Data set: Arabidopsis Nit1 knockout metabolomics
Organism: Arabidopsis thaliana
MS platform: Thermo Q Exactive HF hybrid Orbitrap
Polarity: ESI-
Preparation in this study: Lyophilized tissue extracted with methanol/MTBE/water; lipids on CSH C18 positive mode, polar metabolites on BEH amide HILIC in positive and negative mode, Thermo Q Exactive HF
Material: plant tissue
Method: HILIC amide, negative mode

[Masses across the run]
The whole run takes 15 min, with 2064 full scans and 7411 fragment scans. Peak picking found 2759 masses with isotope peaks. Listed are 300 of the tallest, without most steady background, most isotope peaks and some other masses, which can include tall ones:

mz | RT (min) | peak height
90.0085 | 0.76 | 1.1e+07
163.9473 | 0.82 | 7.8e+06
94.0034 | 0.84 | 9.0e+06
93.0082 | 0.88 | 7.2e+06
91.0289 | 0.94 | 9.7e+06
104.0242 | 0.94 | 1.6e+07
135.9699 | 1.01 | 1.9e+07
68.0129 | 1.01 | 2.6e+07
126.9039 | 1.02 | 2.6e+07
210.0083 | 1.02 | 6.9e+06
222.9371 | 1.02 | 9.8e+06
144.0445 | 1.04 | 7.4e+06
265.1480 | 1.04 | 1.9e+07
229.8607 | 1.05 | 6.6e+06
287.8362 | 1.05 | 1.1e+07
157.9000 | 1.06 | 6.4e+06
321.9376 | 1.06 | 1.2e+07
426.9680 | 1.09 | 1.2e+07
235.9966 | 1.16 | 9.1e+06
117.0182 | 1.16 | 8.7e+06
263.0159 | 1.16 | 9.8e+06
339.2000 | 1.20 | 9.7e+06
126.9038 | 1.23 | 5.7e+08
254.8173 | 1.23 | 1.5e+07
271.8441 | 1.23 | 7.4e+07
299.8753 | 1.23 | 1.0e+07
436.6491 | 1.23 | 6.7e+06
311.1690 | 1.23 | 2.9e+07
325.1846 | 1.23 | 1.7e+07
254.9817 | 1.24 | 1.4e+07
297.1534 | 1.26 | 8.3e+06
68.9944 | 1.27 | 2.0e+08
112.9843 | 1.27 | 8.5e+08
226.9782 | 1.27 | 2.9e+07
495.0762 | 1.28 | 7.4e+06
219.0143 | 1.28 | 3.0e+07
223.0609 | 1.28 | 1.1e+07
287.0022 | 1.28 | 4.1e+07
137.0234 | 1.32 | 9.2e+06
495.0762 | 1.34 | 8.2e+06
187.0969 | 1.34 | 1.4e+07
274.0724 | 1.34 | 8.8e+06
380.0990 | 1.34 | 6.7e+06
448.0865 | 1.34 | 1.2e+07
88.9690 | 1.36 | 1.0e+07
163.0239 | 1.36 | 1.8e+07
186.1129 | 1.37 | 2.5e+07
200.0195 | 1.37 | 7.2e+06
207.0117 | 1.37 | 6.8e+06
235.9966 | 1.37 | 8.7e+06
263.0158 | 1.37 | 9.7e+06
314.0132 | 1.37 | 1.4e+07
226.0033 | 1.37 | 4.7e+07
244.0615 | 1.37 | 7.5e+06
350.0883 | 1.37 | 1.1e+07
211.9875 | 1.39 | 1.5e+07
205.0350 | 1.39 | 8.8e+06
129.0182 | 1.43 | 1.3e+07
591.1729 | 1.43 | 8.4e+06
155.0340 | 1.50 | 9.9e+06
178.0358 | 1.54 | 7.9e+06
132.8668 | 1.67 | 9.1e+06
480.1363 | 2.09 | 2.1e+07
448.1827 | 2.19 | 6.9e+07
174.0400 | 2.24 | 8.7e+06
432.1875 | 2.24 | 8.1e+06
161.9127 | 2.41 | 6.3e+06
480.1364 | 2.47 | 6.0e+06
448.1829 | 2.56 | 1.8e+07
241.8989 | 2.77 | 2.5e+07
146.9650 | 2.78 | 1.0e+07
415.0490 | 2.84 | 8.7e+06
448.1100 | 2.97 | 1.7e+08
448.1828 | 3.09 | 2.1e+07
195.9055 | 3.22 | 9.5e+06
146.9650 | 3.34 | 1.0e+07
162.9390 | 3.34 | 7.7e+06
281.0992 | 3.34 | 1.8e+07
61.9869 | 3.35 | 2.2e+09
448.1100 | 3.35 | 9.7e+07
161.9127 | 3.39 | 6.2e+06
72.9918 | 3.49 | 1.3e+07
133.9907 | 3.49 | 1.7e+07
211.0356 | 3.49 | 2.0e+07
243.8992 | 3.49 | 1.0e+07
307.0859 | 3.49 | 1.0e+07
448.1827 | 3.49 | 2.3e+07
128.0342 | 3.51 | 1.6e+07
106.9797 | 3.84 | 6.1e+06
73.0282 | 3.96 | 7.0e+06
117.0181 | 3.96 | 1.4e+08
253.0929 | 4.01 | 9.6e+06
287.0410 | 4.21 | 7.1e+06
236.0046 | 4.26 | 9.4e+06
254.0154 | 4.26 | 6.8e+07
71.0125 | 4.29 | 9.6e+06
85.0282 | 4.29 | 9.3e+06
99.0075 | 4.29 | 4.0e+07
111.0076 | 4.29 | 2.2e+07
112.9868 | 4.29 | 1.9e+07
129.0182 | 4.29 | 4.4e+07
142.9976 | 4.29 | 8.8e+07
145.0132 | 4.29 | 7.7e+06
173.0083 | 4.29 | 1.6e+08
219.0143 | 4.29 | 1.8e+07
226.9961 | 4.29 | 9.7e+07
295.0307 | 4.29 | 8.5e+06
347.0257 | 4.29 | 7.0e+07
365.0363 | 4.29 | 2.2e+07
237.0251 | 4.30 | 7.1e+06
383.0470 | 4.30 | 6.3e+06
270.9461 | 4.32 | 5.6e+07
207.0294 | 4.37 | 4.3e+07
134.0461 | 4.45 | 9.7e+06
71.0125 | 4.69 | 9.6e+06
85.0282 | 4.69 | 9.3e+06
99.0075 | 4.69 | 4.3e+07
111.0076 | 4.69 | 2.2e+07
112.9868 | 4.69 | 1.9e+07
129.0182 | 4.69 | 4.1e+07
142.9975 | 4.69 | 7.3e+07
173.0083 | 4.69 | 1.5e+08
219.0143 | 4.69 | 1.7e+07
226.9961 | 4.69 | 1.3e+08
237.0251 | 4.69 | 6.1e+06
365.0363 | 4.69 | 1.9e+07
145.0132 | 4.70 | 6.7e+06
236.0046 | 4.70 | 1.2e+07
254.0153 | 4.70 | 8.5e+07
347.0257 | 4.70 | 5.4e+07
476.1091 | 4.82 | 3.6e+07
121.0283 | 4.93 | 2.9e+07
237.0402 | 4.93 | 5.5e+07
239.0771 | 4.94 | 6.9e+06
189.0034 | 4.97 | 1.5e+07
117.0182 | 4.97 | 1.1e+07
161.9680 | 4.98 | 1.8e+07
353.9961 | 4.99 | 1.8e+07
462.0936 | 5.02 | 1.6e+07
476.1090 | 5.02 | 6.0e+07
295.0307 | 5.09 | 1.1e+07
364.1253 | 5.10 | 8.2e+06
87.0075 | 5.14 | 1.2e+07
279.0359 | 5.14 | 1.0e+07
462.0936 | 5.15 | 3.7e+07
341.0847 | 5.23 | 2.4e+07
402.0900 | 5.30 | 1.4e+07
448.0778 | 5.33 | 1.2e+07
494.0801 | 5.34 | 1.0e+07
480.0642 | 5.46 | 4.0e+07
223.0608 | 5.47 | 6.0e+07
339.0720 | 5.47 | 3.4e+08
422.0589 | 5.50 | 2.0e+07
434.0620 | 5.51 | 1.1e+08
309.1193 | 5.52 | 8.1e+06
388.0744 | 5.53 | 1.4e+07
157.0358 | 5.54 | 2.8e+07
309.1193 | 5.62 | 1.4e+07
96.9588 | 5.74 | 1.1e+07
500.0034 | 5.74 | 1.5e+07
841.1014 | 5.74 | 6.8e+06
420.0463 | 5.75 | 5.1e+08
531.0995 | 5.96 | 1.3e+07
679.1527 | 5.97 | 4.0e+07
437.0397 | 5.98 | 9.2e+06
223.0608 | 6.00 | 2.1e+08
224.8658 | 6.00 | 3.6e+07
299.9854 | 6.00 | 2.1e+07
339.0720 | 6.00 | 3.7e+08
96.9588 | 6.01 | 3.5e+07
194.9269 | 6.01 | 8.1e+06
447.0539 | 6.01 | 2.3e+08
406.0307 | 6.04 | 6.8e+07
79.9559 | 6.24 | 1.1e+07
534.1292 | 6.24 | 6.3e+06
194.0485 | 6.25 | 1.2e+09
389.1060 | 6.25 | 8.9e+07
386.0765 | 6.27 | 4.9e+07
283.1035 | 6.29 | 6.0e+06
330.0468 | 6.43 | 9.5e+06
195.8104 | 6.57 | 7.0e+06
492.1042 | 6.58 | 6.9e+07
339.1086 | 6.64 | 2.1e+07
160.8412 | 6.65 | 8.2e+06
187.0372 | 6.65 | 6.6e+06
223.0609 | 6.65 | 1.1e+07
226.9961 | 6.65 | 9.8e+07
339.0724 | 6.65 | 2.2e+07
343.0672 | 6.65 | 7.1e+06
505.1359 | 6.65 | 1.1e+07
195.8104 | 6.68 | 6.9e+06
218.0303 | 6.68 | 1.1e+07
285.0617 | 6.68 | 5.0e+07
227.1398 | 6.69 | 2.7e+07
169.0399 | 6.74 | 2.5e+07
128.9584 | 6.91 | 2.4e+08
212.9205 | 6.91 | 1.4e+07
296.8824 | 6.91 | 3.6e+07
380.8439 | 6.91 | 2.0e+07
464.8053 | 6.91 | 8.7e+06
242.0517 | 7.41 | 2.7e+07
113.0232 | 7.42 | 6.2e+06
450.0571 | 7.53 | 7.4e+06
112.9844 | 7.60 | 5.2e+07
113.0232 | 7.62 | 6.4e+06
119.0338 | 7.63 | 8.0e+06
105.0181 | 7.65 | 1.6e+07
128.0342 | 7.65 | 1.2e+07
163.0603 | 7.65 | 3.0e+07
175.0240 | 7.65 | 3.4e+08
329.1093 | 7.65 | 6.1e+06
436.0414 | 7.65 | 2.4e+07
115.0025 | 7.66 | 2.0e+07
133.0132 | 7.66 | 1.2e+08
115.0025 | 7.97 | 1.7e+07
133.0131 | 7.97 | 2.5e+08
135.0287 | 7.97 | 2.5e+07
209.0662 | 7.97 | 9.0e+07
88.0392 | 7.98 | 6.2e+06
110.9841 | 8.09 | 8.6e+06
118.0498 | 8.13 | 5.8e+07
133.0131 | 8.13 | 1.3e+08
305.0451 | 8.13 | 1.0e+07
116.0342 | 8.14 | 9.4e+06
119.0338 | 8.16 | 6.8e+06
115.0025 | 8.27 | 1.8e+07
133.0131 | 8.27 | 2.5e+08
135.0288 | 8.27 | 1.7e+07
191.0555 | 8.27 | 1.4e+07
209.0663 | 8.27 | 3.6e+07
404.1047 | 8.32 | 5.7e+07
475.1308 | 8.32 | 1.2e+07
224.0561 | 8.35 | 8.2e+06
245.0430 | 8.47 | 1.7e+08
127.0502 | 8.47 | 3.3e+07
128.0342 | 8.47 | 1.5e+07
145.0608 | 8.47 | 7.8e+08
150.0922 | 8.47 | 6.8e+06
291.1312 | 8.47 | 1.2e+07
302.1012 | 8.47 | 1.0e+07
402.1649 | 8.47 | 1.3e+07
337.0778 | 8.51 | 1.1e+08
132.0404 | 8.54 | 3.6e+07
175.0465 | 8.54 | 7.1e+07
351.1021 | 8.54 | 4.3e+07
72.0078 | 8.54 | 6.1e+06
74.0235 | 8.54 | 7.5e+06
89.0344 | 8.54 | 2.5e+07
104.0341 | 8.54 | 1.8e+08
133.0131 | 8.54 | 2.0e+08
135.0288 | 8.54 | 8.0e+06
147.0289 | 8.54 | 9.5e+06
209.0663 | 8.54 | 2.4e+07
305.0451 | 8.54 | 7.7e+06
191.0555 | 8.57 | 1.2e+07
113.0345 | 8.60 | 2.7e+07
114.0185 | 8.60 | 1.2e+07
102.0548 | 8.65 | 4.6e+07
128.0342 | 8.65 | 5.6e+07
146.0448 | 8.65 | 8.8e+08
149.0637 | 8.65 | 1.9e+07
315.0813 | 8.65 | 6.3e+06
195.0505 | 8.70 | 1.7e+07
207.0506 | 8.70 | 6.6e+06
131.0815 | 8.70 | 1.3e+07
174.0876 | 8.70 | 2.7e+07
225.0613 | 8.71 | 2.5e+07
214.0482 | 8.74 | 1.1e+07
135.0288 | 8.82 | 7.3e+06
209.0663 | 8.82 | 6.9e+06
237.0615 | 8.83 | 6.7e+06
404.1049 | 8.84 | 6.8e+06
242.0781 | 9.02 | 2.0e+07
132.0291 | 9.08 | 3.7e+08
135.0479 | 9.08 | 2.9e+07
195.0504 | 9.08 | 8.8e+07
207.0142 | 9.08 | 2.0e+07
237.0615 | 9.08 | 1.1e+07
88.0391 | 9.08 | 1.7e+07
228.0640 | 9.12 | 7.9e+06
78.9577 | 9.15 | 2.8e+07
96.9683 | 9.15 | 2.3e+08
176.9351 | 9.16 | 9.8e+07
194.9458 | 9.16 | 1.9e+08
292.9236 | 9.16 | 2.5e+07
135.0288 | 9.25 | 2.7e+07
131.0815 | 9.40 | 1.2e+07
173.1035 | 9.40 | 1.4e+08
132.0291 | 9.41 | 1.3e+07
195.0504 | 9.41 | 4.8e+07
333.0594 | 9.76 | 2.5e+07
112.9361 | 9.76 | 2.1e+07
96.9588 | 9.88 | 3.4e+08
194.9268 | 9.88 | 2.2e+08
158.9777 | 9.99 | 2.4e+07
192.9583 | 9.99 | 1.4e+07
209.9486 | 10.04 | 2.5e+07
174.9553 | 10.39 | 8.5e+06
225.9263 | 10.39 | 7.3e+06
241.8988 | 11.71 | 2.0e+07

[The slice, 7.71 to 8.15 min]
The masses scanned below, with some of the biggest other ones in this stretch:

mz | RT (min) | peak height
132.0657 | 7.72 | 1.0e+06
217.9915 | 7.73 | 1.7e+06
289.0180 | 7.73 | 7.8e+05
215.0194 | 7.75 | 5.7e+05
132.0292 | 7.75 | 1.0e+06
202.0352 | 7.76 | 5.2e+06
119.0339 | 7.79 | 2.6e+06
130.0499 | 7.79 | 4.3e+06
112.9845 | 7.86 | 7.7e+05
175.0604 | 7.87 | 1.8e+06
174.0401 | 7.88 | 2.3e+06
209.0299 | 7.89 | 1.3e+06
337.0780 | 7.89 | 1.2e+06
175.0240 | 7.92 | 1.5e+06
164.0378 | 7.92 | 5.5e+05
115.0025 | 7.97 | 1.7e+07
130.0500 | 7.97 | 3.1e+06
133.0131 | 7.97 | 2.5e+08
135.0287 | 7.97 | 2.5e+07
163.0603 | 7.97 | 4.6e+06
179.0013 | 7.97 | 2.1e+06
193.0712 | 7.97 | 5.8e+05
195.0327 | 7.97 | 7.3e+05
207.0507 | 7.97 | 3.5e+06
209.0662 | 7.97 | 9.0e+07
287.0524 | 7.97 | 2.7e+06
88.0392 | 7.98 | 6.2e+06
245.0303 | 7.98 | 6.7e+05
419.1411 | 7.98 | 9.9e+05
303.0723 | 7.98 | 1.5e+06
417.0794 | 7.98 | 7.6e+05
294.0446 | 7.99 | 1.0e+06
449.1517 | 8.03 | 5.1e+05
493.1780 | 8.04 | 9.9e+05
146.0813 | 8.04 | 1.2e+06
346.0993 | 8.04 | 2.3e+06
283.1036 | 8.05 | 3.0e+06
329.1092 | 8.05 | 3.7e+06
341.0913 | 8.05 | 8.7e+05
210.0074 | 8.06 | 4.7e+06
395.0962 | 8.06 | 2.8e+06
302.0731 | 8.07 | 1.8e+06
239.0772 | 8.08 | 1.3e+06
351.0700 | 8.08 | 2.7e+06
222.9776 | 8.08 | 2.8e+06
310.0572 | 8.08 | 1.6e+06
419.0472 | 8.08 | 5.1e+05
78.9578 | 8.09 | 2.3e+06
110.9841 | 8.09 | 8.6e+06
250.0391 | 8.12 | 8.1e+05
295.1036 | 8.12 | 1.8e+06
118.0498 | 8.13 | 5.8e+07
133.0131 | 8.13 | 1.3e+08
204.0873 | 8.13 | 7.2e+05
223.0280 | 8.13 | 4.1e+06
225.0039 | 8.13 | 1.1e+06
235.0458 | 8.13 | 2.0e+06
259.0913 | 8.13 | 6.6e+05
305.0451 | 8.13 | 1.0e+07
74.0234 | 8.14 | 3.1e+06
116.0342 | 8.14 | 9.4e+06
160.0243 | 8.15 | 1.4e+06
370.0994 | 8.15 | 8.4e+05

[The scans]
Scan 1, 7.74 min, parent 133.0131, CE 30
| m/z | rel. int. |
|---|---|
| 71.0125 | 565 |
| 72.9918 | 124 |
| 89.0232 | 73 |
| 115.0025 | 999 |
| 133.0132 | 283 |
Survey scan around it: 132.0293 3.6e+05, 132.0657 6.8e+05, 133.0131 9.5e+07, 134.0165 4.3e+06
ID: The ion is C4H5O5-.
Fragment ions: 133.0132: precursor; 115.0025: C4H3O4- (loss of H2O); 89.0232: C3H5O3- (loss of CO2); 72.9918: C2HO3- (loss of C2H4O2); 71.0125: C3H3O2- (loss of CH2O3)

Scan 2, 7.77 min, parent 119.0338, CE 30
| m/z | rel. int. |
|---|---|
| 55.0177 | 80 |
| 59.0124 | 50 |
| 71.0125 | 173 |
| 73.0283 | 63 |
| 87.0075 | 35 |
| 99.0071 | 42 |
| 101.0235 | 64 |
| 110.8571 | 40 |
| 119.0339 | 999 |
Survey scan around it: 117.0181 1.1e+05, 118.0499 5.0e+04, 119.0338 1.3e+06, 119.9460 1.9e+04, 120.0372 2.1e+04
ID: The ion is C4H7O4-.
Fragment ions: 119.0339: precursor; 101.0235: C4H5O3- (loss of H2O); 87.0075: C3H3O3- (loss of CH4O); 73.0283: C3H5O2- (loss of CH2O2); 71.0125: C3H3O2- (loss of CH4O2); 59.0124: C2H3O2- (loss of C2H4O2); 55.0177: C3H3O- (loss of CH2O2 + H2O)

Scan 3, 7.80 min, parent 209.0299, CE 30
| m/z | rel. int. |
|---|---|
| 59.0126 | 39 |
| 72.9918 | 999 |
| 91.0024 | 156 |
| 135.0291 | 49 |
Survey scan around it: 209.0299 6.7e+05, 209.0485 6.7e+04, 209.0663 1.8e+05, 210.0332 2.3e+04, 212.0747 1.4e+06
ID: The ion is C6H9O8-.
Fragment ions: 135.0291: C4H7O5- (loss of C2H2O3); 91.0024: C2H3O4- (loss of C4H6O4); 72.9918: C2HO3- (loss of C4H8O5)

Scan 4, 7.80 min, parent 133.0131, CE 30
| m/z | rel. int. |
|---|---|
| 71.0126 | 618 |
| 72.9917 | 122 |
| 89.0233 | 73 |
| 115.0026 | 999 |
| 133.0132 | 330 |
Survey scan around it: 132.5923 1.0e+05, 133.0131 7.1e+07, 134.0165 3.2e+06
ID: The ion is C4H5O5-.
Fragment ions: 133.0132: precursor; 115.0026: C4H3O4- (loss of H2O); 89.0233: C3H5O3- (loss of CO2); 72.9917: C2HO3- (loss of C2H4O2); 71.0126: C3H3O2- (loss of CH2O3)

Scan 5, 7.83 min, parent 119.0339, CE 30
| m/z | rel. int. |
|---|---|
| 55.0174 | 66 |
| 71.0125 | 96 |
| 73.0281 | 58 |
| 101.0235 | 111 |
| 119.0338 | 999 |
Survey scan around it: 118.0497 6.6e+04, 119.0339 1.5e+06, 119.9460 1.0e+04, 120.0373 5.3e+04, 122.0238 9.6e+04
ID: The ion is C4H7O4-.
Fragment ions: 119.0338: precursor; 101.0235: C4H5O3- (loss of H2O); 73.0281: C3H5O2- (loss of CH2O2); 71.0125: C3H3O2- (loss of CH4O2); 55.0174: C3H3O- (loss of CH2O2 + H2O)

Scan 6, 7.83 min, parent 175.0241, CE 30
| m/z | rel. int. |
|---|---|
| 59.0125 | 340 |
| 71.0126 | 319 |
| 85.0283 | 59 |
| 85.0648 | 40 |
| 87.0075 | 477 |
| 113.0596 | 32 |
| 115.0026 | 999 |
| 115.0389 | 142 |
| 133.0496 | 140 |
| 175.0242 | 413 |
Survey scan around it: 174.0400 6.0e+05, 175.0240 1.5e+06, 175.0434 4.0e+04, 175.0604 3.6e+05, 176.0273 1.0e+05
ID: [M-H]-, C6H8O6, O=C1OC(C(O)CO)C(O)=C1O, Ascorbic acid [level 2] Ambiguous: OCC(O)c1oc(O)c(O)c1O fits too. Compound class: Dihydrofurans.
Fragment ions: 175.0242: precursor; 115.0026: C4H3O4- (loss of C2H4O2); 87.0075: C3H3O3- (loss of C3H4O3); 85.0283: C4H5O2- (loss of C2H2O4); 71.0126: C3H3O2- (loss of C3H4O4); 59.0125: C2H3O2- (loss of C4H4O4)

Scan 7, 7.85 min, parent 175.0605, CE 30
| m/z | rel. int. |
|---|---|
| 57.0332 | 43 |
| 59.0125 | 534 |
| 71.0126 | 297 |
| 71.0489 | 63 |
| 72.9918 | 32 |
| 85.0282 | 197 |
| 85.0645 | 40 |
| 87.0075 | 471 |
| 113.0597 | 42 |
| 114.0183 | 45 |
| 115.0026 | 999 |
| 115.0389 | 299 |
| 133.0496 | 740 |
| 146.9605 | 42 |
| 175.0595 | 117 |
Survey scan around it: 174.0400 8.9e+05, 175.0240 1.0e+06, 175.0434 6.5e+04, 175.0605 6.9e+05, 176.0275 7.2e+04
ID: The ion is C7H11O5-.
Fragment ions: 175.0595: precursor; 133.0496: C5H9O4- (loss of C2H2O); 115.0389: C5H7O3- (loss of C2H4O2); 115.0026: C4H3O4- (loss of C3H8O); 113.0597: C6H9O2- (loss of CH2O3); 87.0075: C3H3O3- (loss of C4H8O2); 85.0645: C5H9O- (loss of C2H2O4); 85.0282: C4H5O2- (loss of C3H6O3); 71.0489: C4H7O- (loss of C3H4O4); 71.0126: C3H3O2- (loss of C4H8O3); 59.0125: C2H3O2- (loss of C5H8O3); 57.0332: C3H5O- (loss of C4H6O4)

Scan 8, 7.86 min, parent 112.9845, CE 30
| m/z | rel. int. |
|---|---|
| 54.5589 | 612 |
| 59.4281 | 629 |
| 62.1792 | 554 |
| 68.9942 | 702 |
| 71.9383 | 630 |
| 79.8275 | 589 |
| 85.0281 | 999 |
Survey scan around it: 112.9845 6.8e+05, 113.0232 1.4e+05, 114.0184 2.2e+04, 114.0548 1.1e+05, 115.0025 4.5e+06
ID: Ion formula probably C2F3O2-. Some main peaks are unassigned, so the spectrum may be mixed.

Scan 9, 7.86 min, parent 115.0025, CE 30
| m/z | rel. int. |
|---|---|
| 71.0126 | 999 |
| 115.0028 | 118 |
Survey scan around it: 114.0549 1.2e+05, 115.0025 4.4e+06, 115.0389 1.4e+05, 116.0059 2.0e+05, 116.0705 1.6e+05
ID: Appears at about the same time as scan 1, whose fragments include this mass, so it may be a piece broken off in the ion source. Going by this scan only: Ion formula probably C4H3O4-. This scan alone may not settle the call.
Fragment ions: 115.0028: precursor; 71.0126: C3H3O2- (loss of CO2)

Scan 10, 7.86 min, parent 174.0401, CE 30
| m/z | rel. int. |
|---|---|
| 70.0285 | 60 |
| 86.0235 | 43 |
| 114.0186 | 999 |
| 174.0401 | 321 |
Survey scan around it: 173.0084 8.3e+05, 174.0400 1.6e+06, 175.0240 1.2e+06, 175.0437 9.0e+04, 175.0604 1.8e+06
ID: The ion is C6H8NO5-.
Fragment ions: 174.0401: precursor; 114.0186: C4H4NO3- (loss of C2H4O2); 86.0235: C3H4NO2- (loss of C3H4O3); 70.0285: C3H4NO- (loss of C3H4O4)

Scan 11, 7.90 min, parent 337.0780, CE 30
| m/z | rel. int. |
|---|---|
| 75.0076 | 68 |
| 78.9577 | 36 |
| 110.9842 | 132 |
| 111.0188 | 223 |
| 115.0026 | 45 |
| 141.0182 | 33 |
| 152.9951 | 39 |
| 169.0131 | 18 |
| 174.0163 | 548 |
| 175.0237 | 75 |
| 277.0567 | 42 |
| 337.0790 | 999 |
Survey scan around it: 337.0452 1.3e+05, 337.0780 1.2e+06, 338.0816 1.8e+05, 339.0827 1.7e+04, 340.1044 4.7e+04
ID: Mass differences fit C6H10O5 to 175.0237. By mass alone: 115.0026 C4H3O4-, 75.0076 C2H3O3-. Ranked ion formulas (unconfirmed): C11H18N2O8P-, score 0.22. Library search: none.

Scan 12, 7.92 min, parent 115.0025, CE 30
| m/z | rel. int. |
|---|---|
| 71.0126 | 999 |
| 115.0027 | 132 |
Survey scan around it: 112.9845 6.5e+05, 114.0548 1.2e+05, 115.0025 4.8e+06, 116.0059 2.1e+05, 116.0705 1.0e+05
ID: Elutes with scan 1, whose fragments include this mass, so it may be a piece broken off in the ion source. Without that clue: Ion formula probably C4H3O4-. This scan alone may not settle the call.
Fragment ions: 115.0027: precursor; 71.0126: C3H3O2- (loss of CO2)

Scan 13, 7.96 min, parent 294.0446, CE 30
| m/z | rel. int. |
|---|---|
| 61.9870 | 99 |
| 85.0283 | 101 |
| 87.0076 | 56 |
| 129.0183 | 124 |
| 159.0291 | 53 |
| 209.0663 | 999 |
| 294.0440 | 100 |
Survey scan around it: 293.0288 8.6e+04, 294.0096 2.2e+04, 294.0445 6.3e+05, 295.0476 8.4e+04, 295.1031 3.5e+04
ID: Ranked ion formulas (unconfirmed): C13H12NO5S-, score 0.74. The first would be C13H13NO5S as [M-H]-. If C13H12NO5S-: assigned product ions: 159.0291 C6H7O5-, 129.0183 C5H5O4-, 87.0076 C3H3O3-, 85.0283 C4H5O2-. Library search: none.

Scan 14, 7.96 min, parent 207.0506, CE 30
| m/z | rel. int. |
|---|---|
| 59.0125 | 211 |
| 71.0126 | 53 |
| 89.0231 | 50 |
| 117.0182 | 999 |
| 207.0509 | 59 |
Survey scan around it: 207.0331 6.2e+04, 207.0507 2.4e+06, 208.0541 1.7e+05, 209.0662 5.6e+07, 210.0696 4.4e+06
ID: The ion is C7H11O7-.
Fragment ions: 207.0509: precursor; 117.0182: C4H5O4- (loss of C3H6O3); 89.0231: C3H5O3- (loss of C4H6O4); 71.0126: C3H3O2- (loss of C4H8O5); 59.0125: C2H3O2- (loss of C5H8O5)

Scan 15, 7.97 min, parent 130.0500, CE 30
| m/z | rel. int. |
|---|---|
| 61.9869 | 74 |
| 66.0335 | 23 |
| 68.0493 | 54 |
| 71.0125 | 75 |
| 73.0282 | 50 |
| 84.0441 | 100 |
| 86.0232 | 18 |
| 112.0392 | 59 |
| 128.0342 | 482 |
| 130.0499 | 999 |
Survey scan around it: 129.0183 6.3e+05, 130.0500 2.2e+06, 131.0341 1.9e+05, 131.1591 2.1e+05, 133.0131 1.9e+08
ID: The ion is C5H8NO3-.

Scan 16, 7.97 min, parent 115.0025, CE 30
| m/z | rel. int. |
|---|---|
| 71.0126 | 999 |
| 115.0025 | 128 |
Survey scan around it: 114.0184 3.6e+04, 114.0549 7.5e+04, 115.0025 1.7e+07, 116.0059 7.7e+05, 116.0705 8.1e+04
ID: This mass peaks at the same time as that of scan 1, which has this ion among its fragments, so it may be a piece broken off in the ion source. Going by this scan only: Ion formula probably C4H3O4-. This scan alone may not settle the call.
Fragment ions: 115.0025: precursor; 71.0126: C3H3O2- (loss of CO2)

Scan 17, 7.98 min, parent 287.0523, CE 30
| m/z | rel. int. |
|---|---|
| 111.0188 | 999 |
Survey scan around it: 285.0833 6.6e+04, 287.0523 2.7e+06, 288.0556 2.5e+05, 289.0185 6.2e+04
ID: Ion formula probably C10H11N2O8-. This scan alone may not settle the call.
Fragment ions: 111.0188: C4H3N2O2- (loss of C6H8O6)

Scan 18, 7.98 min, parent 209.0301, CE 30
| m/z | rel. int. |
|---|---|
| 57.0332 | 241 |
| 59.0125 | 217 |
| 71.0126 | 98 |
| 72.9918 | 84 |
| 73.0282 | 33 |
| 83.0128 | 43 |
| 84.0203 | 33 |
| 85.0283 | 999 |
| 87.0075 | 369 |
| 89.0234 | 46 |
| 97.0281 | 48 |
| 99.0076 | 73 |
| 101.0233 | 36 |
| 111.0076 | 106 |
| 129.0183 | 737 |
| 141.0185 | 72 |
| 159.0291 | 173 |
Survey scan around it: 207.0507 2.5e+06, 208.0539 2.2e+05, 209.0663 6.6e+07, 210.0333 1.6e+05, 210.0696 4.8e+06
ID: The ion is C6H9O8-.
Fragment ions: 129.0183: C5H5O4- (loss of CH4O4); 111.0076: C5H3O3-; 99.0076: C4H3O3- (loss of C2H6O5); 97.0281: C5H5O2- (loss of CH4O6); 89.0234: C3H5O3- (loss of C3H4O5); 87.0075: C3H3O3- (loss of C3H6O5); 85.0283: C4H5O2- (loss of C2H4O6); 83.0128: C4H3O2- (loss of C2H6O6); 72.9918: C2HO3- (loss of C4H8O5); 71.0126: C3H3O2- (loss of C3H6O6); 59.0125: C2H3O2- (loss of C4H6O6); 57.0332: C3H5O- (loss of C3H4O7)

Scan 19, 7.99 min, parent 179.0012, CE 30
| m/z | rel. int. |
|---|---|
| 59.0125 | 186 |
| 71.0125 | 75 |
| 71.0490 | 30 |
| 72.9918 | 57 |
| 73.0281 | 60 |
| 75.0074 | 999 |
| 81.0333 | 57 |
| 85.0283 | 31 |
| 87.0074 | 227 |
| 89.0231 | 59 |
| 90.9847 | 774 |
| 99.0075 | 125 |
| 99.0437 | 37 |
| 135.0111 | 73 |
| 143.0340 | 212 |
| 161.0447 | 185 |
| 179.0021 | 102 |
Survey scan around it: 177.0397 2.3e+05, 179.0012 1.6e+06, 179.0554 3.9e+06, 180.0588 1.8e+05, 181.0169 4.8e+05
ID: Ranked ion formulas (unconfirmed): C5H7O5S-, score 0.88. The first would be C5H8O5S as [M-H]-. If C5H7O5S-: fragment formulas: 135.0111 C4H7O3S-, 99.0075 C4H3O3-, 90.9847 C2H3O2S-, 89.0231 C3H5O3-, 87.0074 C3H3O3-, 81.0333 C5H5O-, 75.0074 C2H3O3-, 73.0281 C3H5O2-, 72.9918 C2HO3-, 71.0125 C3H3O2-, 59.0125 C2H3O2-. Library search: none. The spectrum may be mixed.

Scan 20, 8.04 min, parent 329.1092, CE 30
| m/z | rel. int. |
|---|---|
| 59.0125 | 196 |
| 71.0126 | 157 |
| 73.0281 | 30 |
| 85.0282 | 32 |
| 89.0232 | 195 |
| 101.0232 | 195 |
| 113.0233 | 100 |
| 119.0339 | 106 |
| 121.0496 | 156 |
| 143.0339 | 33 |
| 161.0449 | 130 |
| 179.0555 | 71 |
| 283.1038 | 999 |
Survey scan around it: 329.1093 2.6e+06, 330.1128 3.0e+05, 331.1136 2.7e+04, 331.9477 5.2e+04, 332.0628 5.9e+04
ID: The ion is C11H21O11-.
Fragment ions: 283.1038: C10H19O9- (loss of CH2O2); 179.0555: C6H11O6- (loss of C5H10O5); 161.0449: C6H9O5- (loss of C5H12O6); 121.0496: C4H9O4-; 119.0339: C4H7O4-; 113.0233: C5H5O3-; 101.0232: C4H5O3-; 89.0232: C3H5O3-; 71.0126: C3H3O2-; 59.0125: C2H3O2-

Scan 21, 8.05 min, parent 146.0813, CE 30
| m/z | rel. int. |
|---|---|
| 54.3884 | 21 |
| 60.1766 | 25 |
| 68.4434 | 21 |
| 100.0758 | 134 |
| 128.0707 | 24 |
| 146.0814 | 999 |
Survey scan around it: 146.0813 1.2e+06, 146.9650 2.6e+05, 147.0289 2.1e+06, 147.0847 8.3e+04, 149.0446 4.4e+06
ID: The ion is C6H12NO3-. This scan alone may not settle the call.
Fragment ions: 146.0814: precursor; 128.0707: C6H10NO2- (loss of H2O); 100.0758: C5H10NO- (loss of CH2O2)

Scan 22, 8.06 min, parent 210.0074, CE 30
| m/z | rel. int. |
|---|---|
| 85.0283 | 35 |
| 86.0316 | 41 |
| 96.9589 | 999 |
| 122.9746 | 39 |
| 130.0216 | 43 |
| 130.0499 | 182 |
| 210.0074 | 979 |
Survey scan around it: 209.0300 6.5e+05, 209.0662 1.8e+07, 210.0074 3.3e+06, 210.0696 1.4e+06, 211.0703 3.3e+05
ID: Ion C5H8NO6S-, likely [M-H]- of C5H9NO6S; structure open.
Fragment ions: 210.0074: precursor; 130.0499: C5H8NO3- (loss of SO3); 96.9589: HO4S- (loss of C5H7NO2)

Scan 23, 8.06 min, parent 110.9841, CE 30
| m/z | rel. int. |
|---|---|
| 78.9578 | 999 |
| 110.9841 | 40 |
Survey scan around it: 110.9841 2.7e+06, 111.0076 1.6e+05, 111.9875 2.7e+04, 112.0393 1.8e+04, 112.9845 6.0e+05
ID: [M-H]- of CH5O4P; best candidate, uncertain: Methyl dihydrogen phosphate, COP(=O)(O)O. This scan alone may not settle the call.
Possible structures for CH5O4P [M-H]- (probability): Methyl dihydrogen phosphate, COP(=O)(O)O, p=0.69; not listed, p=0.31
Fragment ions: 110.9841: precursor; 78.9578: O3P- (loss of CH4O)

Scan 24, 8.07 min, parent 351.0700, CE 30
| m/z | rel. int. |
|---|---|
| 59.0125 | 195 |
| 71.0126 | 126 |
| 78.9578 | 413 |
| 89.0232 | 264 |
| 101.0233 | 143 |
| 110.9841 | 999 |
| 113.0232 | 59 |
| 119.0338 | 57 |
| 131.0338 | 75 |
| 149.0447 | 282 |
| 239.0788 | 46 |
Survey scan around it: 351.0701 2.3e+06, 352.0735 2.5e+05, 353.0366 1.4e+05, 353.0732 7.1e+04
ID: By mass alone: 89.0232 C3H5O3-, 71.0126 C3H3O2-, 59.0125 C2H3O2-. Often a marker: 89.0232 (lactate); isomers are possible. Ranked ion formulas (unconfirmed): C9H20O12P-, score 0.50; C10H16N4O8P-, score 0.49. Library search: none.

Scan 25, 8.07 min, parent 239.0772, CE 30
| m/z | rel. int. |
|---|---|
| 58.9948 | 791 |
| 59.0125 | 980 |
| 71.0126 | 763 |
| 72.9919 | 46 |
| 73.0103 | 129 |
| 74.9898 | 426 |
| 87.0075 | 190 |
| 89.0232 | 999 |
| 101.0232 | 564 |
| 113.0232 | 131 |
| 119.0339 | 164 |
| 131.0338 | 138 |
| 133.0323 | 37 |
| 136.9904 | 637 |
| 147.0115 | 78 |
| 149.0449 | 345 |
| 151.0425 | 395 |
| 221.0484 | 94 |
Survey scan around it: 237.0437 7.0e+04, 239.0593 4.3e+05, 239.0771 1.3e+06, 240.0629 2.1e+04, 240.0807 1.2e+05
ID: Ion C8H15O8-, likely [M-H]- of C8H16O8; structure open.
Possible structures for C8H16O8 [M-H]- (probability): glycero-galacto-Octulose, OCC(O)C1OC(O)(CO)C(O)C(O)C1O, p=0.06; OCC(O)C(O)C1OC(O)(CO)C(O)C1O, p=0.05; not listed, p=0.89
Fragment ions: 149.0449: C5H9O5- (loss of C3H6O3); 131.0338: C5H7O4- (loss of C3H8O4); 119.0339: C4H7O4- (loss of C4H8O4); 113.0232: C5H5O3-; 101.0232: C4H5O3- (loss of C4H10O5); 89.0232: C3H5O3- (loss of C5H10O5); 87.0075: C3H3O3- (loss of C5H12O5); 72.9919: C2HO3- (loss of C6H14O5); 71.0126: C3H3O2- (loss of C5H12O6); 59.0125: C2H3O2- (loss of C6H12O6)

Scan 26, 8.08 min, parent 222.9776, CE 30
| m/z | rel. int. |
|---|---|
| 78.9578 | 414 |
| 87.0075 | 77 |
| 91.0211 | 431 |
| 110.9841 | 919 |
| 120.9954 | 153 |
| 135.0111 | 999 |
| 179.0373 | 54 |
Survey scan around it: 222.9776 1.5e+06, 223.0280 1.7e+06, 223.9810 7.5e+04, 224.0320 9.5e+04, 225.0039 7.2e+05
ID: The ion is C2H9O8P2-. The spectrum may be mixed.

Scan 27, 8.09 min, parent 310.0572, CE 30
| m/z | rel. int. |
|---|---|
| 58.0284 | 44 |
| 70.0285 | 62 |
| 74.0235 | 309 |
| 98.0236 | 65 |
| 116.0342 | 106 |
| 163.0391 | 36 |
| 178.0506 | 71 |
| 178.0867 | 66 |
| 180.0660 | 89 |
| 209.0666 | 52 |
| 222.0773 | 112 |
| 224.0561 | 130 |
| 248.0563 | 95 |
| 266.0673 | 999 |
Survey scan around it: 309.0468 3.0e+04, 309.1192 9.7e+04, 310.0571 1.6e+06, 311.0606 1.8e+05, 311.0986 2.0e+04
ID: Ion C13H12NO8-, likely [M-H]- of C13H13NO8; structure open. Likely class: Carboxylic acids and derivatives.
Fragment ions: 266.0673: C12H12NO6- (loss of CO2); 248.0563: C12H10NO5- (loss of CH2O3); 224.0561: C10H10NO5- (loss of C3H2O3); 222.0773: C11H12NO4- (loss of C2O4); 180.0660: C9H10NO3- (loss of C4H2O5); 178.0867: C10H12NO2- (loss of C3O6); 178.0506: C9H8NO3- (loss of C4H4O5); 116.0342: C4H6NO3- (loss of C9H6O5); 98.0236: C4H4NO2-; 74.0235: C2H4NO2-; 70.0285: C3H4NO-; 58.0284: C2H4NO-

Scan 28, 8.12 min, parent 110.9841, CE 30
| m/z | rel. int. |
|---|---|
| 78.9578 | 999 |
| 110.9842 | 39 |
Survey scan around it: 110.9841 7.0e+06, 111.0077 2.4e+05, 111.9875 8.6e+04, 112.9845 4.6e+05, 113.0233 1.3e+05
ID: [M-H]- of CH5O4P; best candidate, uncertain: Methyl dihydrogen phosphate, COP(=O)(O)O. This scan alone may not settle the call.
Possible structures for CH5O4P [M-H]- (probability): Methyl dihydrogen phosphate, COP(=O)(O)O, p=0.69; not listed, p=0.31
Fragment ions: 110.9842: precursor; 78.9578: O3P- (loss of CH4O)

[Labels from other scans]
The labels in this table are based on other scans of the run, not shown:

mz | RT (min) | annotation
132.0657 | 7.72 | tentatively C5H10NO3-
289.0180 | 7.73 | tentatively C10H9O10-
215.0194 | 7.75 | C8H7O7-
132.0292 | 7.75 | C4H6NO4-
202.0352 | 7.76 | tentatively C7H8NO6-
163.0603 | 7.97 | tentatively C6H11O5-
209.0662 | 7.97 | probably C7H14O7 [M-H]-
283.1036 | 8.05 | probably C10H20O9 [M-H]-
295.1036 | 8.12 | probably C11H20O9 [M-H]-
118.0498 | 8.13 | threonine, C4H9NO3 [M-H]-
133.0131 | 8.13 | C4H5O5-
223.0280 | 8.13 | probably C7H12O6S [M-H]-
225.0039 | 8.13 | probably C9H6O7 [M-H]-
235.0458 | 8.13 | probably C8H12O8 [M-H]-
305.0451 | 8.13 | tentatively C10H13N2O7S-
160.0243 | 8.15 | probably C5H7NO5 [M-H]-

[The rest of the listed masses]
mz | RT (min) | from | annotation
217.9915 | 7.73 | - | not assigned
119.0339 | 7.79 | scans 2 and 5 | C4H7O4-
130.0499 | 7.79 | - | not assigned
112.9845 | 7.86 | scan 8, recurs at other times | tentatively C2F3O2- (the spectrum may be mixed) (perhaps background, or a peak's tail)
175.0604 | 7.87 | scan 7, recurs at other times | C7H11O5- (perhaps background, or a peak's tail)
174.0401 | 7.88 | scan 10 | C6H8NO5-
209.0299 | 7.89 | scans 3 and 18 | C6H9O8-
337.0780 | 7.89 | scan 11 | not assigned
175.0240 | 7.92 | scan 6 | putatively Ascorbic acid or an isomer, C6H8O6 [M-H]-
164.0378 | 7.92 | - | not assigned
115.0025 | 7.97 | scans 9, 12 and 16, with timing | C4H3O4-, probably an in-source fragment of the molecule that gives 133.0131 (C4H5O5-)
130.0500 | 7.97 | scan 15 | probably C5H8NO3-
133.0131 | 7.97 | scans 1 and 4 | C4H5O5-
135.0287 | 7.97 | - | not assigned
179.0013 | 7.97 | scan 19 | not assigned
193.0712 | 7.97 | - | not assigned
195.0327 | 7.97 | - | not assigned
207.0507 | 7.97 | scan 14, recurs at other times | C7H11O7- (perhaps background, or a peak's tail)
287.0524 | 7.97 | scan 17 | tentatively C10H11N2O8-
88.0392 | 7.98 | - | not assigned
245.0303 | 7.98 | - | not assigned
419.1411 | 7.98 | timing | probably [2M-H]- of the molecule that gives 209.0662 (C7H14O7)
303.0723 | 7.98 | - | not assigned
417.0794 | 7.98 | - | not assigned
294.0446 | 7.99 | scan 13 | not assigned
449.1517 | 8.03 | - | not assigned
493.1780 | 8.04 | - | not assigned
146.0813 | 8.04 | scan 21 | probably C6H12NO3-
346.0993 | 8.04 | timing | probably [M+NO3]- of the molecule that gives 283.1036 (C10H20O9)
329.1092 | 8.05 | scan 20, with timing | probably [M+HCOO]- of the molecule that gives 283.1036 (C10H20O9)
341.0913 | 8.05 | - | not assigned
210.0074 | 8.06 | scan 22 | probably C5H9NO6S [M-H]-
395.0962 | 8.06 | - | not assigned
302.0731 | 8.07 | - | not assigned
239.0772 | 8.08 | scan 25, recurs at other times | probably C8H16O8 [M-H]- (perhaps background, or a peak's tail)
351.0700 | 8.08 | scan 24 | not assigned
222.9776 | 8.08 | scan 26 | probably C2H9O8P2- (the spectrum may be mixed)
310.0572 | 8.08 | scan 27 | probably C13H13NO8 [M-H]-
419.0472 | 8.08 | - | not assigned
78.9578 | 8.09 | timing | probably an in-source fragment of the molecule that gives 110.9841 (tentatively Methyl dihydrogen phosphate)
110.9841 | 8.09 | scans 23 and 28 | tentatively Methyl dihydrogen phosphate, CH5O4P [M-H]-
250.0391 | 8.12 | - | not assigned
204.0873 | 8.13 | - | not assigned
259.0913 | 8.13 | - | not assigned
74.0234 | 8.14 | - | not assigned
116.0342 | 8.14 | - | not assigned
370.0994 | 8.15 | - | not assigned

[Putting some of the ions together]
- At 7.97 min, 2 masses probably come from one molecule, C7H14O7: 209.0662 [M-H]- and 419.1411 [2M-H]-.
- At 8.05 min, 3 masses probably come from one molecule, C10H20O9: 283.1036 [M-H]-, 329.1092 [M+HCOO]- and 346.0993 [M+NO3]-.
- At 8.09 min, 2 masses probably come from one molecule, tentatively Methyl dihydrogen phosphate (CH5O4P): 110.9841 [M-H]- and 78.9578 fragment.